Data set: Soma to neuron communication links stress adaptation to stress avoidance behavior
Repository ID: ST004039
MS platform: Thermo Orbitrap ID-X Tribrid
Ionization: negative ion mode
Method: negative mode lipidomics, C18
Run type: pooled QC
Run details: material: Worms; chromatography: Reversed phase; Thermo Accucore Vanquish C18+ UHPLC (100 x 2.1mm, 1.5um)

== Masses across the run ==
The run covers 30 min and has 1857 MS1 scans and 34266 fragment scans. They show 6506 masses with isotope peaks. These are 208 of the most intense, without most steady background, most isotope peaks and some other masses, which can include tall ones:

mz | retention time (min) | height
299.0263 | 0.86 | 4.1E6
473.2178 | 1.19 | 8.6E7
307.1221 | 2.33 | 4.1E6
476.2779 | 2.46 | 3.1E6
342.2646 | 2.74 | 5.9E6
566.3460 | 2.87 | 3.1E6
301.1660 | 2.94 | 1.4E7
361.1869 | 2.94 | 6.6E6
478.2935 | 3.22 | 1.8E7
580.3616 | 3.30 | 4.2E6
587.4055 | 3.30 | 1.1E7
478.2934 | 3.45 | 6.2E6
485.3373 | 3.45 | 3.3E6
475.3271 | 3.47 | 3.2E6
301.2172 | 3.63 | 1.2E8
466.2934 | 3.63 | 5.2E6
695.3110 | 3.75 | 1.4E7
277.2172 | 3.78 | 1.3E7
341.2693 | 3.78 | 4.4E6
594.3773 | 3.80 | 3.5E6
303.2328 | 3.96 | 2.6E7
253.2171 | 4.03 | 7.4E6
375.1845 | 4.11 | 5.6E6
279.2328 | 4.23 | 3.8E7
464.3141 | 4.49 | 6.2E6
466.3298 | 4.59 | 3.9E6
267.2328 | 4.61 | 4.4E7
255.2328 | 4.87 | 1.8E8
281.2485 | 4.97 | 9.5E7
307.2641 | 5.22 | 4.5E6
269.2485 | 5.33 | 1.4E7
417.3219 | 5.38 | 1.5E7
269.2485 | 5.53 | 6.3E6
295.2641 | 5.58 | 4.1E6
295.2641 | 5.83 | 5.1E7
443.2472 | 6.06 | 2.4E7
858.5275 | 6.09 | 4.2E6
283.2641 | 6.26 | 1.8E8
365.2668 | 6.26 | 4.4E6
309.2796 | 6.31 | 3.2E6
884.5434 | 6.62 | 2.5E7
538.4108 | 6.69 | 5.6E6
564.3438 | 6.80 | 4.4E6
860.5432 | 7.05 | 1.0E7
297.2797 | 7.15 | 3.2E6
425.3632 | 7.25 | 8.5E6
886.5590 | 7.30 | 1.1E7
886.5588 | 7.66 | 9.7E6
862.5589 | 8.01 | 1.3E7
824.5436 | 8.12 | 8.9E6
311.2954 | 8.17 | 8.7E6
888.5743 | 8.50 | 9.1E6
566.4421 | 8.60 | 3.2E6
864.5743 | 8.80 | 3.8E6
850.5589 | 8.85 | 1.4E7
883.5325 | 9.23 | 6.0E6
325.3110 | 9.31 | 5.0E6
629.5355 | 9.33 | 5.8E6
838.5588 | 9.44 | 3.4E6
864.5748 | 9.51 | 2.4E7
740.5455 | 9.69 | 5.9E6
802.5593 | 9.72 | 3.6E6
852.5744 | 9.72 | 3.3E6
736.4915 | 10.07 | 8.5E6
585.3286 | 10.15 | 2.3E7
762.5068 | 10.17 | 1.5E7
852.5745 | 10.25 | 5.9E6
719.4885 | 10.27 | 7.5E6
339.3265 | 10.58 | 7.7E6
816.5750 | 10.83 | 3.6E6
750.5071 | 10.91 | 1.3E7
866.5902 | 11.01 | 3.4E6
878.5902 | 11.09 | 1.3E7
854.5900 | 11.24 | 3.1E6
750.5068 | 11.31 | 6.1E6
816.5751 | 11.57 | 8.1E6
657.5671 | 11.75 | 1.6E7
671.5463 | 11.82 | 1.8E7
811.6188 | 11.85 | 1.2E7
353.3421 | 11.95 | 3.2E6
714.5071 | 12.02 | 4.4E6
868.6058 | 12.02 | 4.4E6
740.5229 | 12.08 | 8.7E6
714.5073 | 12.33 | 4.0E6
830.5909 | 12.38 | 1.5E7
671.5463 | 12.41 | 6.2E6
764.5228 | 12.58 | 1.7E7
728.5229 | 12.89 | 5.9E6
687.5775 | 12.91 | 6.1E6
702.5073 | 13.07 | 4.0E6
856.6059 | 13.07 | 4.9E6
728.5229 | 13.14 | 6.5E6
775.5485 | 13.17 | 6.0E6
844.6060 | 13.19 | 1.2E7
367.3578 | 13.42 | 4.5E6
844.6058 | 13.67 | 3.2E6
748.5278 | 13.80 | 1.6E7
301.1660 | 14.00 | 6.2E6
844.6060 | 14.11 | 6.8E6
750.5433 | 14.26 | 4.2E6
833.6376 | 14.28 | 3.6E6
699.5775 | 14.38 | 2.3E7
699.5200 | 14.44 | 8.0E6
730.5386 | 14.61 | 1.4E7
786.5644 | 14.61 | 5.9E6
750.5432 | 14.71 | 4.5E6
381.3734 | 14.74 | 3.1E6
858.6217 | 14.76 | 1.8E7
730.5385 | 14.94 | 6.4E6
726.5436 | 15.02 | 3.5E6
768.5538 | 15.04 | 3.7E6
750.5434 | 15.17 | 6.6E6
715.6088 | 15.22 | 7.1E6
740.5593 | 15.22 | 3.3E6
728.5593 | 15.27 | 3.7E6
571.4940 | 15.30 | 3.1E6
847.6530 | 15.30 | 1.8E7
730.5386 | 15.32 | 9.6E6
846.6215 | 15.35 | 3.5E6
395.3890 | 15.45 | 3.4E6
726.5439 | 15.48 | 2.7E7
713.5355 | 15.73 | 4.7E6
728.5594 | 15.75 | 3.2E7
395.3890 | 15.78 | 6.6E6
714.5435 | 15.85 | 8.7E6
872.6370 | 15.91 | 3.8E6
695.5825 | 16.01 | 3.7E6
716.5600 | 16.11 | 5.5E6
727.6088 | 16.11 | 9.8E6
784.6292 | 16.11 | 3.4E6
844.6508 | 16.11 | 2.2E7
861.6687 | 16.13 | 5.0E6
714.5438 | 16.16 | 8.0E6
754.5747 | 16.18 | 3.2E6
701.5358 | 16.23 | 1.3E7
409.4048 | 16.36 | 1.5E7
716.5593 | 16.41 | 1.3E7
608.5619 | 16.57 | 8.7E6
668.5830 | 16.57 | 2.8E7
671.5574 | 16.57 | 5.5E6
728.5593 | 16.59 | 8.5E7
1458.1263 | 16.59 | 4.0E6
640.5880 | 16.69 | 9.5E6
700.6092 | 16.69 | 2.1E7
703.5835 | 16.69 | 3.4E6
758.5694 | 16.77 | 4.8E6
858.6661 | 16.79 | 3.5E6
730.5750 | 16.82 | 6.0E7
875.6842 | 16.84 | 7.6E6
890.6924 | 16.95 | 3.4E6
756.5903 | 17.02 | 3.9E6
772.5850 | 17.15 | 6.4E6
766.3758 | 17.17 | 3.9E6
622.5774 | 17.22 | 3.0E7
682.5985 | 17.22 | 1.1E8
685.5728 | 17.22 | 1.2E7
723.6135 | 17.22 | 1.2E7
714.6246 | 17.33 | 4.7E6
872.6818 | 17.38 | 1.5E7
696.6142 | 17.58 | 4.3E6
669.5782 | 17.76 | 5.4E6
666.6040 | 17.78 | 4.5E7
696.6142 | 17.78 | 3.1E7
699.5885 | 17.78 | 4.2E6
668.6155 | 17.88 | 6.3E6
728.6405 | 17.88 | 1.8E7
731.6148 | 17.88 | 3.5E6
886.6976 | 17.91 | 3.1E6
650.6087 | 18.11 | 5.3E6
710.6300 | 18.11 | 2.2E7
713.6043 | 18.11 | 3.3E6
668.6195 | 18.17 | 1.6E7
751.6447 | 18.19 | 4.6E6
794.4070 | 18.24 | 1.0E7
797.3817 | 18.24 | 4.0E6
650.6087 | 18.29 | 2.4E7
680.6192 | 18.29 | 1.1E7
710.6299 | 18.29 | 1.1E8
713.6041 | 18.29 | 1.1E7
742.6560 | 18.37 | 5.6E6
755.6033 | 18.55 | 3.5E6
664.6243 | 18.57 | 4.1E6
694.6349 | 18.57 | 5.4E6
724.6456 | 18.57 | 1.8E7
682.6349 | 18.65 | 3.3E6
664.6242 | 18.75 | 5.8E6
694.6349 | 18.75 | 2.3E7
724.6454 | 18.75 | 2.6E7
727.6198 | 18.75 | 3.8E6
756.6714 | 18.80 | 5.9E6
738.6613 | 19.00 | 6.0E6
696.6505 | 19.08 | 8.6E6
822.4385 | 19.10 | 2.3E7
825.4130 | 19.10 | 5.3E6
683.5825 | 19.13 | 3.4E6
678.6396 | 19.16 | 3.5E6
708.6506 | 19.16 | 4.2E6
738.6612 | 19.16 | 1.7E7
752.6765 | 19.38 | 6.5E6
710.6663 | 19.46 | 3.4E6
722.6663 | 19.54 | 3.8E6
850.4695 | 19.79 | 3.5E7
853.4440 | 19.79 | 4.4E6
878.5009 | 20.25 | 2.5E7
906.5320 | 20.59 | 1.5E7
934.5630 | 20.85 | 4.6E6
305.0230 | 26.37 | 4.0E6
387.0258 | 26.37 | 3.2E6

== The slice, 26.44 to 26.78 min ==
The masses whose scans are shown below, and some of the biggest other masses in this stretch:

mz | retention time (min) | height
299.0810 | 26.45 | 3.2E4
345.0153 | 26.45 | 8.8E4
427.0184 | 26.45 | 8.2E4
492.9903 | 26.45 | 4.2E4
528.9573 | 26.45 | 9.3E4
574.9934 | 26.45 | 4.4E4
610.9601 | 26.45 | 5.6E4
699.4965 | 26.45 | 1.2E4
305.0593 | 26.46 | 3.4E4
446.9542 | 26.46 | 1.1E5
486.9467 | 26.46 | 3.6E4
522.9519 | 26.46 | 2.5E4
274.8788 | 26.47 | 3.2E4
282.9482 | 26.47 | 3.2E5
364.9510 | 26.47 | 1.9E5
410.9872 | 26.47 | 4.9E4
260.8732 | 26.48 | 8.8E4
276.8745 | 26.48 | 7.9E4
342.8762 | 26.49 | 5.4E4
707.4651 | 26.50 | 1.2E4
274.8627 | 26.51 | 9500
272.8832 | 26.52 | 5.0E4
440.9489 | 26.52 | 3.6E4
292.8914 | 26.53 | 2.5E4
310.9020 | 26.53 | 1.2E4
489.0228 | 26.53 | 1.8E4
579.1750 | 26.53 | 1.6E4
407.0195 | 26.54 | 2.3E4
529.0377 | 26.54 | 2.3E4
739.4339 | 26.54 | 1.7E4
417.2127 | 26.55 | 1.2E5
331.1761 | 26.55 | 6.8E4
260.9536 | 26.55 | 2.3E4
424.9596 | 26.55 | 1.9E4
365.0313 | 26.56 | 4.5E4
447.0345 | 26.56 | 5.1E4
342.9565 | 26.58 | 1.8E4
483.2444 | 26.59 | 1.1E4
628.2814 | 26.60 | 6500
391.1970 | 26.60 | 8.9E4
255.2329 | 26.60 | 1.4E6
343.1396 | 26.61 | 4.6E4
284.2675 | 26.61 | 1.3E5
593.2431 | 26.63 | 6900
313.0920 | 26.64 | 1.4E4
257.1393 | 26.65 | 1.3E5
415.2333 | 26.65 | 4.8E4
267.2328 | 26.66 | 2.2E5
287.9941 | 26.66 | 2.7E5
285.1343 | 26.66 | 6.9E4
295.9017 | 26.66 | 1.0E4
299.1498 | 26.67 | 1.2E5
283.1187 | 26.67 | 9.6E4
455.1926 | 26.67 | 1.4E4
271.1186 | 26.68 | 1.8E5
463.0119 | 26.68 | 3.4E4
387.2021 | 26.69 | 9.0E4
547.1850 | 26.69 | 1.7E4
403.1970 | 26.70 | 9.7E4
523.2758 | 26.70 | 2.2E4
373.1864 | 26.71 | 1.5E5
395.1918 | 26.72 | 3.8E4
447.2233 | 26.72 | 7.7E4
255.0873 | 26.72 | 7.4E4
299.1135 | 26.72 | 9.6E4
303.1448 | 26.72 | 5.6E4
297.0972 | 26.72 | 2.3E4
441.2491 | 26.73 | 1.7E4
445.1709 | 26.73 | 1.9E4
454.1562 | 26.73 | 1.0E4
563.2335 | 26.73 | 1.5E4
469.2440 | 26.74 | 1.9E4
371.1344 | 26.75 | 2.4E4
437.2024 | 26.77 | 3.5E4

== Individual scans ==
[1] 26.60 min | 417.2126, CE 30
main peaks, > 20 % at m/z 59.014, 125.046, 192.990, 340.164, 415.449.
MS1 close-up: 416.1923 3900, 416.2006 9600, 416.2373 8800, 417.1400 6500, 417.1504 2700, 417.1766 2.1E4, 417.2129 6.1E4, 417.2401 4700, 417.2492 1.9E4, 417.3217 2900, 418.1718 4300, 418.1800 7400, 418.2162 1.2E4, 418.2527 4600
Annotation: The ion is C20H33O9-. A better scan would help confirm this. Estimated probability 0.95.
Annotated peaks:
- 59.014: C2H3O2-
- 125.046: C3H9O5-

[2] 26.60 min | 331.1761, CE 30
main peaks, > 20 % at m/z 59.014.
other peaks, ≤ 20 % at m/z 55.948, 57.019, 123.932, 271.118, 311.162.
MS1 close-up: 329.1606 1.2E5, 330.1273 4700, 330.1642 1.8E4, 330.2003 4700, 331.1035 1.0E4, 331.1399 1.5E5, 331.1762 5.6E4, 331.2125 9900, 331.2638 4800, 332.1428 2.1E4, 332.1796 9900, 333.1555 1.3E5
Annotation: Best ion formula, uncertain: C16H27O7-. Estimated probability 0.65. The spectrum may be mixed.
Annotated peaks:
- 59.014: C2H3O2-
- 271.118: C13H19O6-

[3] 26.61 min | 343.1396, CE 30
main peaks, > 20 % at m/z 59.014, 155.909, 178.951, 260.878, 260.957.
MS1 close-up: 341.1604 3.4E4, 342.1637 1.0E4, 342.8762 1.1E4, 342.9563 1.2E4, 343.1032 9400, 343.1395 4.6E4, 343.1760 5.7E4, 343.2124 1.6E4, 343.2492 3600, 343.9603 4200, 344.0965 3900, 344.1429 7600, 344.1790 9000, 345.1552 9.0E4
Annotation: Best ion formula, uncertain: C16H23O8-. A better scan would help confirm this. Some main peaks are unassigned, so the spectrum may be mixed. The spectrum may be mixed.

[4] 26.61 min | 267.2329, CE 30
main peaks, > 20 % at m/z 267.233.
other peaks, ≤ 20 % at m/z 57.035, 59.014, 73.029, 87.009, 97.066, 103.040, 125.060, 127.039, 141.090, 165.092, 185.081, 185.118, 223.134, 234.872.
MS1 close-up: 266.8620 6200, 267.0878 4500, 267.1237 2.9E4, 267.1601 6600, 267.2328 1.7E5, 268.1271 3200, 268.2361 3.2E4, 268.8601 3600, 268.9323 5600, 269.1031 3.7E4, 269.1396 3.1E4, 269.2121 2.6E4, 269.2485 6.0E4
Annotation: The ion is C17H31O2-. A better scan would help confirm this.

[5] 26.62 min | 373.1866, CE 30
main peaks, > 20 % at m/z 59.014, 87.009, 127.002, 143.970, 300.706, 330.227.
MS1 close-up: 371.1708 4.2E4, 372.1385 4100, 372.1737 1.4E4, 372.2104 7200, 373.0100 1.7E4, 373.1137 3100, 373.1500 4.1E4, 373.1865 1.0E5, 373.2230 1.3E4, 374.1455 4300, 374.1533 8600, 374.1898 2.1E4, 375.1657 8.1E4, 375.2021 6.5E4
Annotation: The ion is C18H29O8-. A better scan would help confirm this. Estimated probability 0.98.
Annotated peaks:
- 59.014: C2H3O2-
- 87.009: C3H3O3-
- 143.970: C4O6-•

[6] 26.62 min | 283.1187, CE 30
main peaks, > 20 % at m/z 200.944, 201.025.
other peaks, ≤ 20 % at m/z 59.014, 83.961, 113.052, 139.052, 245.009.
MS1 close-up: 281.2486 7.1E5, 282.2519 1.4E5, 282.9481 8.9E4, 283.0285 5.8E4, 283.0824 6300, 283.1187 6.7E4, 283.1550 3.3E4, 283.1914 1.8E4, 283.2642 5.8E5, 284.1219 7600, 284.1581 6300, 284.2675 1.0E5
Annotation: Best ion formula, uncertain: C14H19O6-. Another ion of the same compound would help confirm this. The spectrum may be mixed.

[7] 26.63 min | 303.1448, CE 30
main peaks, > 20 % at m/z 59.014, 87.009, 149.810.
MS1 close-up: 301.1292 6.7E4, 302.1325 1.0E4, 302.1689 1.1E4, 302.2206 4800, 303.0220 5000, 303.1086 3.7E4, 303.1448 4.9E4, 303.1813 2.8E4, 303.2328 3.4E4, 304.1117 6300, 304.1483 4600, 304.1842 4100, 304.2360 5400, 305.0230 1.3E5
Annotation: Best ion formula, uncertain: C14H23O7-. Estimated probability 0.78. The spectrum may be mixed.
Annotated peaks:
- 59.014: C2H3O2-
- 87.009: C3H3O3-

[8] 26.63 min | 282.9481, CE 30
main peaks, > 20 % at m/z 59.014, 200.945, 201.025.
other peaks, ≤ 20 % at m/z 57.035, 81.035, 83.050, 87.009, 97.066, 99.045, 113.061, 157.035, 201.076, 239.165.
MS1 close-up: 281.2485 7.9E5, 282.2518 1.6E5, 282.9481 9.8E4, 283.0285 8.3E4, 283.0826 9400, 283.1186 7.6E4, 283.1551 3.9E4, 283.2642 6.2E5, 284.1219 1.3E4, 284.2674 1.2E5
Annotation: No formula scored well. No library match. The spectrum may be mixed.

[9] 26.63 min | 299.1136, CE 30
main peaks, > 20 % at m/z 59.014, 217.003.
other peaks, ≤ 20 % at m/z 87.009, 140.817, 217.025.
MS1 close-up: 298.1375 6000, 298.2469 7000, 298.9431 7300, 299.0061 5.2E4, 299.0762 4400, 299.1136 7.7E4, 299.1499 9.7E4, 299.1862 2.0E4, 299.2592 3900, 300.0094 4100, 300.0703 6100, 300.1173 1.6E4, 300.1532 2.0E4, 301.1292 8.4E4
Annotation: Best ion formula, uncertain: C14H19O7-. Another ion of the same compound would help confirm this. Some main peaks are unassigned, so the spectrum may be mixed. The spectrum may be mixed.

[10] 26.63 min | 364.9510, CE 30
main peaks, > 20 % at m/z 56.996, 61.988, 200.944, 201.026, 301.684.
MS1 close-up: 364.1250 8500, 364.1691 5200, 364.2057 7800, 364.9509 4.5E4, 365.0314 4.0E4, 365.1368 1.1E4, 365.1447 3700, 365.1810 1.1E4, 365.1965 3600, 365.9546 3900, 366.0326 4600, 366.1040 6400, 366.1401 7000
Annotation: Tentative formulas, best first: C8H7N4O7P2S-, score 0.16. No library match. The spectrum may be mixed.

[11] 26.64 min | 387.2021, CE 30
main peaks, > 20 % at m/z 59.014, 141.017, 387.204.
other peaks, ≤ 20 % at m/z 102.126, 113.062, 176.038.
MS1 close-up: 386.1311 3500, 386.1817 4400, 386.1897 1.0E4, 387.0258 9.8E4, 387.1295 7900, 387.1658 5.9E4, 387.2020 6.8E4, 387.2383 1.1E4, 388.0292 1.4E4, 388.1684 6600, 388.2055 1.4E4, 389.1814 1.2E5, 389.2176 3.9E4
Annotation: Best ion formula, uncertain: C19H31O8-. A better scan would help confirm this. Some main peaks are unassigned, so the spectrum may be mixed. The spectrum may be mixed.

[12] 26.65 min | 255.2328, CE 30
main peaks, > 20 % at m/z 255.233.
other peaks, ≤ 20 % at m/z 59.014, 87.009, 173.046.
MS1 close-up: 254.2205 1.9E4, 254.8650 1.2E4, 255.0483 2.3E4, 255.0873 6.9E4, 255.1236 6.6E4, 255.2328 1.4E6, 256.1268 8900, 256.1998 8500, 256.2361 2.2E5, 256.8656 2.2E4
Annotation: The ion is C16H31O2-. A better scan would help confirm this.

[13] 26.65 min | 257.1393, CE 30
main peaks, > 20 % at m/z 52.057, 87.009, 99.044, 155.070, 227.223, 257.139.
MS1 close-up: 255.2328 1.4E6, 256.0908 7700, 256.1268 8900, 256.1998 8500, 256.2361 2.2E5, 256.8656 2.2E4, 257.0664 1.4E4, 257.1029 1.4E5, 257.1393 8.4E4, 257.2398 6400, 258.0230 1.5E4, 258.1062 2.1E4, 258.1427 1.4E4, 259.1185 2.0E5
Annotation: Best ion formula, uncertain: C13H21O5-. A better scan would help confirm this. Estimated probability 0.88. The spectrum may be mixed.
Annotated peaks:
- 87.009: C3H3O3-
- 99.044: C5H7O2-
- 155.070: C8H11O3-
- 257.139: precursor

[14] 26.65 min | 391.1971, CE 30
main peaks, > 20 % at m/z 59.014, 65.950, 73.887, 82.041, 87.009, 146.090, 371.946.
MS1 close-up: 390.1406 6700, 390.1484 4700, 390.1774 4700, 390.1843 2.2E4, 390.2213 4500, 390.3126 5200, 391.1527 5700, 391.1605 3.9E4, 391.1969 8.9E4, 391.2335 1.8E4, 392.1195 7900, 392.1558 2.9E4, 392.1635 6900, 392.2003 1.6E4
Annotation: The ion is C18H31O9-. A better scan would help confirm this.

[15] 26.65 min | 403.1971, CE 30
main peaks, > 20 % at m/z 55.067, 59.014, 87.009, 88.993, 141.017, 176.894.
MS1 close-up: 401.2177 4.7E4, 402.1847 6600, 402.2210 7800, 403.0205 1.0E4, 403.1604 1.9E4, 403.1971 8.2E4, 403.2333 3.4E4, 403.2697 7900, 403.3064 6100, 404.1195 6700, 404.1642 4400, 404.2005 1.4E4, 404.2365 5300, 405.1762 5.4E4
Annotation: Best ion formula, uncertain: C19H31O9-. A better scan would help confirm this. Estimated probability 0.71.
Annotated peaks:
- 59.014: C2H3O2-
- 87.009: C3H3O3-

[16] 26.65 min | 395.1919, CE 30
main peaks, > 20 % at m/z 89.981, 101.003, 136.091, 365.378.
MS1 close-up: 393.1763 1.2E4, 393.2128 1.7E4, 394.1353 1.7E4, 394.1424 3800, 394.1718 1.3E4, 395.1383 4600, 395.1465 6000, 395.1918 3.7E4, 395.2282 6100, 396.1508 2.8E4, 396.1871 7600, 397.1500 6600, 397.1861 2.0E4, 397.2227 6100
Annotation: Best ion formula, uncertain: C17H31O10-. Another ion of the same compound would help confirm this. Some main peaks are unassigned, so the spectrum may be mixed.

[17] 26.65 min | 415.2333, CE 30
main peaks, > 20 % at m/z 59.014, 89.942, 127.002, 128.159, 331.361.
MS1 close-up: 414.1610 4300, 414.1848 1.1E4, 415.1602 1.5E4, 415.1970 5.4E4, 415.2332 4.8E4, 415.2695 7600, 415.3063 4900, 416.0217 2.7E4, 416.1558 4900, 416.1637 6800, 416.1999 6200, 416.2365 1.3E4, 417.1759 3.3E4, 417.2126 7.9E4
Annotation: Best ion formula, uncertain: C21H35O8-. Some main peaks are unassigned, so the spectrum may be mixed. The spectrum may be mixed.

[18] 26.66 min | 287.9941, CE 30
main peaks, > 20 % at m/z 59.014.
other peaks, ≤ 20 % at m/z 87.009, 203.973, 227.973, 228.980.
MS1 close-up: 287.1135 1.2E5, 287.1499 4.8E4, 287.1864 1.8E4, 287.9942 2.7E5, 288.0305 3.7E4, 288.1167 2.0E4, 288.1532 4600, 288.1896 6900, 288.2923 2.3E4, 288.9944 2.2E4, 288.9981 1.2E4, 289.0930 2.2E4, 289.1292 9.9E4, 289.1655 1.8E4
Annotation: Neutral losses: C2H4O2 to 227.973. Tentative formulas, best first: C8H8N3O5P2-, score 0.64; C6H11NO8PS-, score 0.31. Top candidate: [M-H]- of C8H9N3O5P2. Under C8H8N3O5P2-: fragment formulas: 227.973 C6H4N3O3P2-, 203.973 C4H4N3O3P2-, 59.014 C2H3O2-. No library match.

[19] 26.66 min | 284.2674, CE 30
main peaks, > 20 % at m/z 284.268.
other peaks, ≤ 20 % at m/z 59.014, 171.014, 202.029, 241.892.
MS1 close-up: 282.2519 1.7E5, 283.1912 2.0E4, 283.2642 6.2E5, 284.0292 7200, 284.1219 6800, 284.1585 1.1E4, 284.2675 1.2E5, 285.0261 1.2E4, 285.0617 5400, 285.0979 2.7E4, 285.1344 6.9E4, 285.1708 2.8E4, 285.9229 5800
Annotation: Best ion formula, uncertain: C18H35O2-. The selected precursor is its M+1 isotope peak.

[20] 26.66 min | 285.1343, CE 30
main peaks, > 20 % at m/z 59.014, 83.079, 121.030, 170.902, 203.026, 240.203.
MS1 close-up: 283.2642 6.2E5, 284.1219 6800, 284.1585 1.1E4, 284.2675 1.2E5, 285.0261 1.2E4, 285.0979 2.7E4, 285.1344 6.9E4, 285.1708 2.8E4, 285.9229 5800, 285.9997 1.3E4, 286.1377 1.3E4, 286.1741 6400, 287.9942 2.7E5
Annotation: The ion is C14H21O6-. A better scan would help confirm this. The spectrum may be mixed.

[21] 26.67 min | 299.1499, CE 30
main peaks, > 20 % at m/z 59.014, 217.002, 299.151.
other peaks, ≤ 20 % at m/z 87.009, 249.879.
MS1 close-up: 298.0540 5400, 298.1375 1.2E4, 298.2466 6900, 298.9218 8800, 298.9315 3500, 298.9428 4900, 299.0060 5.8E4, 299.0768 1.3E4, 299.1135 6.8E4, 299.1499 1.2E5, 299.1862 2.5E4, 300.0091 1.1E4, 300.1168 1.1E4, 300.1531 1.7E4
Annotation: Best ion formula, uncertain: C15H23O6-. Another ion of the same compound would help confirm this. Some main peaks are unassigned, so the spectrum may be mixed. The spectrum may be mixed.

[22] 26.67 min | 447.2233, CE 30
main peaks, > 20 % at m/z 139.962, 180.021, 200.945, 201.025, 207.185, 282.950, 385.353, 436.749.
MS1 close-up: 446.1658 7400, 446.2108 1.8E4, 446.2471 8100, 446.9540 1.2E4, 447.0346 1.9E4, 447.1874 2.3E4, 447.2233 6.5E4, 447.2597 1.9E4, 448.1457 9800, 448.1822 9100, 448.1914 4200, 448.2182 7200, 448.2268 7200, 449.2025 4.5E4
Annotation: Best ion formula, uncertain: C21H35O10-. A better scan would help confirm this. Some main peaks are unassigned, so the spectrum may be mixed. The spectrum may be mixed.

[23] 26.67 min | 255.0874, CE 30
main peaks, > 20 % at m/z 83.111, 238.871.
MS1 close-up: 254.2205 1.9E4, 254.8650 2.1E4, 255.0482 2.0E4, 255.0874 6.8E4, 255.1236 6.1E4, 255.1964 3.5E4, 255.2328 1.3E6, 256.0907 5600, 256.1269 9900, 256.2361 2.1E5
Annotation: Best ion formula, uncertain: C12H15O6-. A better scan would help confirm this. The spectrum may be mixed.

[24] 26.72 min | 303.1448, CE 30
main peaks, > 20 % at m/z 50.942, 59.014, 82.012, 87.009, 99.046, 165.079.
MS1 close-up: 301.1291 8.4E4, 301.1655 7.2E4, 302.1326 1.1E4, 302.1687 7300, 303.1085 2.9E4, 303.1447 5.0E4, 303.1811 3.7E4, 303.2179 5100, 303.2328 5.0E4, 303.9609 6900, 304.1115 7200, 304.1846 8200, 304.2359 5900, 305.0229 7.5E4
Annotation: The ion is C14H23O7-. Estimated probability 0.98.
Annotated peaks:
- 59.014: C2H3O2-
- 87.009: C3H3O3-
- 99.046: C5H7O2-

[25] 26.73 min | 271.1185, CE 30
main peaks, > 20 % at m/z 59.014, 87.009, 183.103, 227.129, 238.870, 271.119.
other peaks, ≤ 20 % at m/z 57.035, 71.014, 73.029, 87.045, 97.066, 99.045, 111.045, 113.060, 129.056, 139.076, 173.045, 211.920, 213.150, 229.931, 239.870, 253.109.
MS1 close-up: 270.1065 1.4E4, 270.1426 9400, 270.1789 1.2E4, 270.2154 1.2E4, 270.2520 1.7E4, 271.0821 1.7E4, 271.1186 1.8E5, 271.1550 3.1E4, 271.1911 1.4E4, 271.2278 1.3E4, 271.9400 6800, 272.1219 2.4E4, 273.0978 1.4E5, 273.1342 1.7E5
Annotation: The ion is C13H19O6-. Estimated probability 0.98.
Annotated peaks:
- 57.035: C3H5O-
- 59.014: C2H3O2-
- 71.014: C3H3O2-
- 73.029: C3H5O2-
- 87.009: C3H3O3-
- 87.045: C4H7O2-
- 97.066: C6H9O-
- 99.045: C5H7O2-
- 111.045: C6H7O2-
- 113.060: C6H9O2-
- 129.056: C6H9O3-
- 139.076: C8H11O2-
- 173.045: C7H9O5-
- 183.103: C10H15O3-
- 227.129: C12H19O4-
- 271.119: precursor

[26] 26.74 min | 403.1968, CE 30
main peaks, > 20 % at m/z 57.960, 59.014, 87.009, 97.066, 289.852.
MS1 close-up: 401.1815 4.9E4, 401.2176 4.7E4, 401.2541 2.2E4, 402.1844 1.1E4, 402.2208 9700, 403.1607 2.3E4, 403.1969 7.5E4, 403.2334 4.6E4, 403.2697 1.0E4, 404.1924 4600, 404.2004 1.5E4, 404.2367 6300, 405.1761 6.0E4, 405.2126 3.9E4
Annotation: The ion is C19H31O9-. Estimated probability 0.93.
Annotated peaks:
- 59.014: C2H3O2-
- 87.009: C3H3O3-
- 97.066: C6H9O-

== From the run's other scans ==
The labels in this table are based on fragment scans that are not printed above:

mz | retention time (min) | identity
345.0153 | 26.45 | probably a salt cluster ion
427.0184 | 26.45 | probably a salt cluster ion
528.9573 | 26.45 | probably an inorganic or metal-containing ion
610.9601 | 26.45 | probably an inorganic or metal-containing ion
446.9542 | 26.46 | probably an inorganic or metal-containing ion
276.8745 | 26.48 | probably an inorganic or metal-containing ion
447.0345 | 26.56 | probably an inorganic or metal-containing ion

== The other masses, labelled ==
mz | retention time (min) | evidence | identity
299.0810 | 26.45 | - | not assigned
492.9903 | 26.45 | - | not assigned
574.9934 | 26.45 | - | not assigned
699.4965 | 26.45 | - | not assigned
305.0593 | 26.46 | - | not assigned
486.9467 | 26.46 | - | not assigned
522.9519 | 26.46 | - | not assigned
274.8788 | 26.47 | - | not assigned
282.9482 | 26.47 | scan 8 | not assigned
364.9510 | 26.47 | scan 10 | not assigned
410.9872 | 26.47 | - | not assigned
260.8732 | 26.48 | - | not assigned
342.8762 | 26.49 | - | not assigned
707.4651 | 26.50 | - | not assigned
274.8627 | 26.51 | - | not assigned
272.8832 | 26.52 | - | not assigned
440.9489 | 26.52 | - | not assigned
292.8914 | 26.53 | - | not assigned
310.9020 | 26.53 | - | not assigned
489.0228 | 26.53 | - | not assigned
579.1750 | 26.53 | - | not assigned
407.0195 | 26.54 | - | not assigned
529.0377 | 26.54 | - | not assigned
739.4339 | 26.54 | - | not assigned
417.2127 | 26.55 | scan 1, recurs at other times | probably C20H33O9- (perhaps background, or a peak's tail)
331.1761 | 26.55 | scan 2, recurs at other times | tentatively C16H27O7- (the spectrum may be mixed) (perhaps background, or a peak's tail)
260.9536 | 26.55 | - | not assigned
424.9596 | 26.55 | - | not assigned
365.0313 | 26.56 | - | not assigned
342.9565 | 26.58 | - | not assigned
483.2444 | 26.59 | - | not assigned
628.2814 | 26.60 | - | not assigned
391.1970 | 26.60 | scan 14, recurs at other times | probably C18H31O9- (perhaps background, or a peak's tail)
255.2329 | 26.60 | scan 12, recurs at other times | probably C16H31O2- (perhaps background, or a peak's tail)
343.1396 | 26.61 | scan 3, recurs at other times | tentatively C16H23O8- (the spectrum may be mixed) (perhaps background, or a peak's tail)
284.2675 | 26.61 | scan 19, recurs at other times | perhaps an isotope peak of C18H35O2- (perhaps background, or a peak's tail)
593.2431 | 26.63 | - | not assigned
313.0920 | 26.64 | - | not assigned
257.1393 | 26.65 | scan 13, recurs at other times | tentatively C13H21O5- (the spectrum may be mixed) (perhaps background, or a peak's tail)
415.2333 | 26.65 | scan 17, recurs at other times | tentatively C21H35O8- (the spectrum may be mixed) (perhaps background, or a peak's tail)
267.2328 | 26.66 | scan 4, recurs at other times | probably C17H31O2- (perhaps background, or a peak's tail)
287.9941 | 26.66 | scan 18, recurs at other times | not assigned (perhaps background, or a peak's tail)
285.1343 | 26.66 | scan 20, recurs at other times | probably C14H21O6- (the spectrum may be mixed) (perhaps background, or a peak's tail)
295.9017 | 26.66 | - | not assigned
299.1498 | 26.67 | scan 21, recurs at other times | tentatively C15H23O6- (the spectrum may be mixed) (perhaps background, or a peak's tail)
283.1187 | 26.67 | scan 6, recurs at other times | tentatively C14H19O6- (the spectrum may be mixed) (perhaps background, or a peak's tail)
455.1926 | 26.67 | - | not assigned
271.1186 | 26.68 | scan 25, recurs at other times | C13H19O6- (perhaps background, or a peak's tail)
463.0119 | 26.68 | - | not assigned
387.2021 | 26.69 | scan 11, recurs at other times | tentatively C19H31O8- (the spectrum may be mixed) (perhaps background, or a peak's tail)
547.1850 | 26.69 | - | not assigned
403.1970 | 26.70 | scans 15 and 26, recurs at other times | tentatively C19H31O9- (perhaps background, or a peak's tail)
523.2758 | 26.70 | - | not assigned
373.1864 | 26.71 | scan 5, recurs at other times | probably C18H29O8- (perhaps background, or a peak's tail)
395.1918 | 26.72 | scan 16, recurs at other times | tentatively C17H31O10- (the spectrum may be mixed) (perhaps background, or a peak's tail)
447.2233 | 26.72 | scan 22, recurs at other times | tentatively C21H35O10- (the spectrum may be mixed) (perhaps background, or a peak's tail)
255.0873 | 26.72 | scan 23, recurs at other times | tentatively C12H15O6- (the spectrum may be mixed) (perhaps background, or a peak's tail)
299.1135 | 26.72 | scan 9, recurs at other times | tentatively C14H19O7- (the spectrum may be mixed) (perhaps background, or a peak's tail)
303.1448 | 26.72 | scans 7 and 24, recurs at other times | tentatively C14H23O7- (the spectrum may be mixed) (perhaps background, or a peak's tail)
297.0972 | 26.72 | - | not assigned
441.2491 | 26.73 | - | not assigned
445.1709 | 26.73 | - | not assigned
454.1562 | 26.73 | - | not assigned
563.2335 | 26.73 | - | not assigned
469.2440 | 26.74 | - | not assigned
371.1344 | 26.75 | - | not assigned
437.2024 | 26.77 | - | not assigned